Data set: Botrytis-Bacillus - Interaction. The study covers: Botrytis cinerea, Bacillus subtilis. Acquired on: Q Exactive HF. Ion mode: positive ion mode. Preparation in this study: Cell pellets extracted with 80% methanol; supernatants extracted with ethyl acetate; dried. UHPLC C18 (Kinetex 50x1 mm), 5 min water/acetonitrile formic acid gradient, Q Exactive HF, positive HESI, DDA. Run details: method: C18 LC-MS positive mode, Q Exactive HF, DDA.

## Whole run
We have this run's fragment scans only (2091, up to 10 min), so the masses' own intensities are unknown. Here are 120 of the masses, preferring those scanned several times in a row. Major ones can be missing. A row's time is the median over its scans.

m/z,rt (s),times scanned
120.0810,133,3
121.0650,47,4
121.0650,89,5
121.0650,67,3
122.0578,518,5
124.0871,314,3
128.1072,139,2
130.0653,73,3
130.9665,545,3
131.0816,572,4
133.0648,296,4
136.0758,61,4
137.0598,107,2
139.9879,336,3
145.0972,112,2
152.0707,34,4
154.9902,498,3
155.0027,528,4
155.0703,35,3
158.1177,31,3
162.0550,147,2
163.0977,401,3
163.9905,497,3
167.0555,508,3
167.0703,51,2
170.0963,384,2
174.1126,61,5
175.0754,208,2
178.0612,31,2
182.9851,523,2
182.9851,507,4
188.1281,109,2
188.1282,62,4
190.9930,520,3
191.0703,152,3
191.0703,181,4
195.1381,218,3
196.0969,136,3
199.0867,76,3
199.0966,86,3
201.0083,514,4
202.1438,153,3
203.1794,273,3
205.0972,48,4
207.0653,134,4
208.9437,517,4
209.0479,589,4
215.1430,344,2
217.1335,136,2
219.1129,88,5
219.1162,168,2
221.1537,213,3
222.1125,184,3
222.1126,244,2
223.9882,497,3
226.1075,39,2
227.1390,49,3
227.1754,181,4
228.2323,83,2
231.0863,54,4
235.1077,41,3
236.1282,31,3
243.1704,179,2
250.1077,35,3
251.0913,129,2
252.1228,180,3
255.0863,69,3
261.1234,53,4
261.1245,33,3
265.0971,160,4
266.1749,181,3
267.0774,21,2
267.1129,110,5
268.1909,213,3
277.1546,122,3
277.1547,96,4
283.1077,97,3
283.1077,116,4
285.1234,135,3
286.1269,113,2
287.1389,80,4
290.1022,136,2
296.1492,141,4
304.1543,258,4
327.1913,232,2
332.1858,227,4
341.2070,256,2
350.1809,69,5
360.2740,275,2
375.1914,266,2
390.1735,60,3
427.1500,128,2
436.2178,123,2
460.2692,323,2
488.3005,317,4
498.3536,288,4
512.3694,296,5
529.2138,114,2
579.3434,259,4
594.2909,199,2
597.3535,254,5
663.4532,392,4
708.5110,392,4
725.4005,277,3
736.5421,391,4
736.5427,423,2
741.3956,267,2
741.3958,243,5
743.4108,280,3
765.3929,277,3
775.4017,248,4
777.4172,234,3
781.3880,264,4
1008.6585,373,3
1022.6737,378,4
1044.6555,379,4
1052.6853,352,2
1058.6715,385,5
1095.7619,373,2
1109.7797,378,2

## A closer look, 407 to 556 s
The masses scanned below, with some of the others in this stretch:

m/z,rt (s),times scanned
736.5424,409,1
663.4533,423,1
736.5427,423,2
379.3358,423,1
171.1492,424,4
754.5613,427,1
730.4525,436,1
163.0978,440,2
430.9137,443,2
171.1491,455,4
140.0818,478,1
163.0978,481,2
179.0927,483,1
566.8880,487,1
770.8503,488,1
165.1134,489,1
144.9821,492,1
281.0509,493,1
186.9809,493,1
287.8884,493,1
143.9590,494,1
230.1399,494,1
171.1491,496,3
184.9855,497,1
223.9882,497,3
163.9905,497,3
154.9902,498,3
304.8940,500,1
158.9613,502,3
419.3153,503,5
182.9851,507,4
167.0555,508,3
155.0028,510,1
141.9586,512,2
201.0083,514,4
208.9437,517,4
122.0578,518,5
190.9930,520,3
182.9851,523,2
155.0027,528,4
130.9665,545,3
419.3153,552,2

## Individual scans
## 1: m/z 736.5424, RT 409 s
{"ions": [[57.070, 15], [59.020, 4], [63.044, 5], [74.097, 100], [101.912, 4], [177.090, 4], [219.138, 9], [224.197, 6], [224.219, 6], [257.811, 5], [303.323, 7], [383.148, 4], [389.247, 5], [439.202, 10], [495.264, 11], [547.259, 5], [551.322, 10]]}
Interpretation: Tentative composition C51H71NNaO+. A better scan would help confirm this.
Peaks:
74.097 C4H12N+
57.070 C4H9+

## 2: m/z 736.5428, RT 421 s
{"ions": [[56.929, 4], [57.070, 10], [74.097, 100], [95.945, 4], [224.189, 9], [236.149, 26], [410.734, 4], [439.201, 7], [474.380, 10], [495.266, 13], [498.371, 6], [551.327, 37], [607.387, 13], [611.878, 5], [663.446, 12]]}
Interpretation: Tentative composition C51H71NNaO+. A better scan would help confirm this.
Peaks:
498.371 C33H49NNaO+
495.266 C35H36NaO+
74.097 C4H12N+
57.070 C4H9+

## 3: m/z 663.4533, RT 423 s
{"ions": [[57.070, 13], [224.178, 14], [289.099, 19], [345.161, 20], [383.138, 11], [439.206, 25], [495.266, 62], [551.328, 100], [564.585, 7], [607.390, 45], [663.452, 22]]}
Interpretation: Formula C42H63O4P, ion [M+H]+. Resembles Tris(2,4-di-tert-butylphenyl)phosphate (CC(C)(C)c1ccc(OP(=O)(Oc2ccc(C(C)(C)C)cc2C(C)(C)C)Oc2ccc(C(C)(C)C)cc2C(C)(C)C)c(C(C)(C)C)c1) but not peak for peak; possibly an isomer. (Organic phosphoric acids and derivatives).
Peaks:
663.452 C42H64O4P+ precursor
607.390 C38H56O4P+ (loss of C4H8)
551.328 C34H48O4P+
495.266 C30H40O4P+
439.206 C26H32O4P+

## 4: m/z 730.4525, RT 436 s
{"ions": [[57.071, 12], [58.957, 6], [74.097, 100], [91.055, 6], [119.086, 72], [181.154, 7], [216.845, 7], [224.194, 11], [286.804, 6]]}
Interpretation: Fragments with one fitting formula: 119.086 C9H11+, 91.055 C7H7+, 74.097 C4H12N+, 57.071 C4H9+. Ranked ion formulas (unconfirmed): C41H64NO10+, score 0.50.

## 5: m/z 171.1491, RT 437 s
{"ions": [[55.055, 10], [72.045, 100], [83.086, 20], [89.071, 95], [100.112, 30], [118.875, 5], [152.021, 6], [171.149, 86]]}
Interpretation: Likely formula C9H18N2O ([M+H]+, ion C9H19N2O+).
Peaks:
171.149 C9H19N2O+ precursor
100.112 C6H14N+ (loss of C3H5NO)
89.071 C3H9N2O+ (loss of C6H10)
83.086 C6H11+ (loss of C3H8N2O)
72.045 C3H6NO+ (loss of C6H13N)
55.055 C4H7+
Structure candidates for C9H18N2O [M+H]+, most likely first:
3-Cyclohexyl-1,1-dimethylurea, CN(C)C(=O)NC1CCCCC1 (28%)
other (72%)

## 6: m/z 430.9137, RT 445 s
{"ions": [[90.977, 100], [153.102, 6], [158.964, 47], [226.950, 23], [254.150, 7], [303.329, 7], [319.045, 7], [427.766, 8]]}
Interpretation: Reads as salt cluster ion.

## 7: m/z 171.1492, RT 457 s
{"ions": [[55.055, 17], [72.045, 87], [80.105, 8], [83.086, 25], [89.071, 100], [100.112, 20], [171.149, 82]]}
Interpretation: Likely formula C9H18N2O ([M+H]+, ion C9H19N2O+).
Peaks:
171.149 C9H19N2O+ precursor
100.112 C6H14N+ (loss of C3H5NO)
89.071 C3H9N2O+ (loss of C6H10)
83.086 C6H11+ (loss of C3H8N2O)
72.045 C3H6NO+ (loss of C6H13N)
55.055 C4H7+
Structure candidates for C9H18N2O [M+H]+, most likely first:
3-Cyclohexyl-1,1-dimethylurea, CN(C)C(=O)NC1CCCCC1 (28%)
other (72%)

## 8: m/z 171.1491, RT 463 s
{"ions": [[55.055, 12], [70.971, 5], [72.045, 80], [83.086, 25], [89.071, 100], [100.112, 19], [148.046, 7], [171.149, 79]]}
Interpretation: Likely formula C9H18N2O ([M+H]+, ion C9H19N2O+).
Peaks:
171.149 C9H19N2O+ precursor
100.112 C6H14N+ (loss of C3H5NO)
89.071 C3H9N2O+ (loss of C6H10)
83.086 C6H11+ (loss of C3H8N2O)
72.045 C3H6NO+ (loss of C6H13N)
55.055 C4H7+
Structure candidates for C9H18N2O [M+H]+, most likely first:
3-Cyclohexyl-1,1-dimethylurea, CN(C)C(=O)NC1CCCCC1 (28%)
other (72%)

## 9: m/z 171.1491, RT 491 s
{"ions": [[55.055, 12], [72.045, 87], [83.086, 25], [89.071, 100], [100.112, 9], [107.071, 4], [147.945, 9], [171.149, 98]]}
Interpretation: Likely formula C9H18N2O ([M+H]+, ion C9H19N2O+).
Peaks:
171.149 C9H19N2O+ precursor
100.112 C6H14N+ (loss of C3H5NO)
89.071 C3H9N2O+ (loss of C6H10)
83.086 C6H11+ (loss of C3H8N2O)
72.045 C3H6NO+ (loss of C6H13N)
55.055 C4H7+
Structure candidates for C9H18N2O [M+H]+, most likely first:
3-Cyclohexyl-1,1-dimethylurea, CN(C)C(=O)NC1CCCCC1 (28%)
other (72%)

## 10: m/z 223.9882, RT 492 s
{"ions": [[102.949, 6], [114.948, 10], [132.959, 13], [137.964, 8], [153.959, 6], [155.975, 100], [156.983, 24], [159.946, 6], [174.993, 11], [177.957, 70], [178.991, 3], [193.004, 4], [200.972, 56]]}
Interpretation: Reads as inorganic or metal-containing ion.

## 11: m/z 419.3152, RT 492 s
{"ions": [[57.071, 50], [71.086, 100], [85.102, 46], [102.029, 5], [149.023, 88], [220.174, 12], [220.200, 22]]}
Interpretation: Likely formula C26H42O4 ([M+H]+, ion C26H43O4+). Likely class: Benzene and substituted derivatives.
Peaks:
149.023 C8H5O3+
85.102 C6H13+
71.086 C5H11+
57.071 C4H9+

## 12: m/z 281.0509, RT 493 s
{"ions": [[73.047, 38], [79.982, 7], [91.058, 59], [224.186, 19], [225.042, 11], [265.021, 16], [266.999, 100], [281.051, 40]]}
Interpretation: Reads as siloxane background ion.

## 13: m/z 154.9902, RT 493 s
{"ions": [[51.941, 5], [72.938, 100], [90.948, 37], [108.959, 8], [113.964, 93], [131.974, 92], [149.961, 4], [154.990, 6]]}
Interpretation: Reads as inorganic or metal-containing ion.

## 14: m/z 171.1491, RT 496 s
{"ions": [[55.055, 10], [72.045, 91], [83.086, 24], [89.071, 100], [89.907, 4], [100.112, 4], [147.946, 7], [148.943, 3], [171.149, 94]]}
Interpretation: Likely formula C9H18N2O ([M+H]+, ion C9H19N2O+).
Peaks:
171.149 C9H19N2O+ precursor
89.071 C3H9N2O+ (loss of C6H10)
83.086 C6H11+ (loss of C3H8N2O)
72.045 C3H6NO+ (loss of C6H13N)
55.055 C4H7+
Structure candidates for C9H18N2O [M+H]+, most likely first:
3-Cyclohexyl-1,1-dimethylurea, CN(C)C(=O)NC1CCCCC1 (28%)
other (72%)

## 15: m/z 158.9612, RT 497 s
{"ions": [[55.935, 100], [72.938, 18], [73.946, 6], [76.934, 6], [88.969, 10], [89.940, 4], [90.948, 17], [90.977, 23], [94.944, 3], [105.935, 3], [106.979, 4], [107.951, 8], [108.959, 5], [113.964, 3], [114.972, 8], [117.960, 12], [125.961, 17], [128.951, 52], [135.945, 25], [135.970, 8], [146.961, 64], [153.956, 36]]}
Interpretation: Reads as inorganic or metal-containing ion.

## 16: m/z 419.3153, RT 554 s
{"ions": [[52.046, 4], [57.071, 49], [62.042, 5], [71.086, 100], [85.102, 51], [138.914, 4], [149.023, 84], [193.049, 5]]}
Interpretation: Ion formula C26H43O4+; adduct and structure open. Likely class: Benzene and substituted derivatives.
Peaks:
149.023 C8H5O3+
85.102 C6H13+
71.086 C5H11+
57.071 C4H9+

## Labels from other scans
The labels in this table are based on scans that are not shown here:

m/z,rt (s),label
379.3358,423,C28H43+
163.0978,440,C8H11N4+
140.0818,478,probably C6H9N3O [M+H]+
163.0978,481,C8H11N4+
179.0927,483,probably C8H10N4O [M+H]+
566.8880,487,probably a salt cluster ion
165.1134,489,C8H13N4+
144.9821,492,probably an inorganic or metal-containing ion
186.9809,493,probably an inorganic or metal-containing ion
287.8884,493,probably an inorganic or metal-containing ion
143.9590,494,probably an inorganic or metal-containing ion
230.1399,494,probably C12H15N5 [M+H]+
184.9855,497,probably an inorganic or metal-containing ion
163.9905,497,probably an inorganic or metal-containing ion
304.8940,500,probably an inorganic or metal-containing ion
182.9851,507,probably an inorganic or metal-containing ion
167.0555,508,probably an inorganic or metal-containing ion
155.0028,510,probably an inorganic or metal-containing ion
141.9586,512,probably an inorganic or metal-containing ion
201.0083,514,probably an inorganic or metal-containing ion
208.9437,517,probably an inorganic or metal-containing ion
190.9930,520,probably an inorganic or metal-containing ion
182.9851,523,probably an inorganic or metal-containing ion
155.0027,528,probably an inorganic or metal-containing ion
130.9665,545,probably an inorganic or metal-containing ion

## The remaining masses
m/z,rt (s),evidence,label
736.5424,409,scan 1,tentatively C51H71NNaO+
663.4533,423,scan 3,"tentatively Tris(2,4-di-tert-butylphenyl)phosphate or an isomer, C42H63O4P [M+H]+, usually a lab contaminant"
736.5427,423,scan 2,tentatively C51H71NNaO+
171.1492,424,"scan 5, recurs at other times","probably C9H18N2O [M+H]+ (perhaps background, or a peak's tail)"
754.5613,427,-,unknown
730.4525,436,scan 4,unknown
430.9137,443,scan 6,probably a salt cluster ion
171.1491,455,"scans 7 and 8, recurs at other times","probably C9H18N2O [M+H]+ (perhaps background, or a peak's tail)"
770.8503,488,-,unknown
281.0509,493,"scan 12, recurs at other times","probably a siloxane background ion (perhaps background, or a peak's tail)"
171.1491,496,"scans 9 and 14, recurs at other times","probably C9H18N2O [M+H]+ (perhaps background, or a peak's tail)"
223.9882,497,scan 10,probably an inorganic or metal-containing ion
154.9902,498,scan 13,probably an inorganic or metal-containing ion
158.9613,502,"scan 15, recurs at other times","probably an inorganic or metal-containing ion (perhaps background, or a peak's tail)"
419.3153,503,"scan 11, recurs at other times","probably C26H42O4 [M+H]+ (perhaps background, or a peak's tail)"
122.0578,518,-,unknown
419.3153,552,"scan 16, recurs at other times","C26H43O4+ (perhaps background, or a peak's tail)"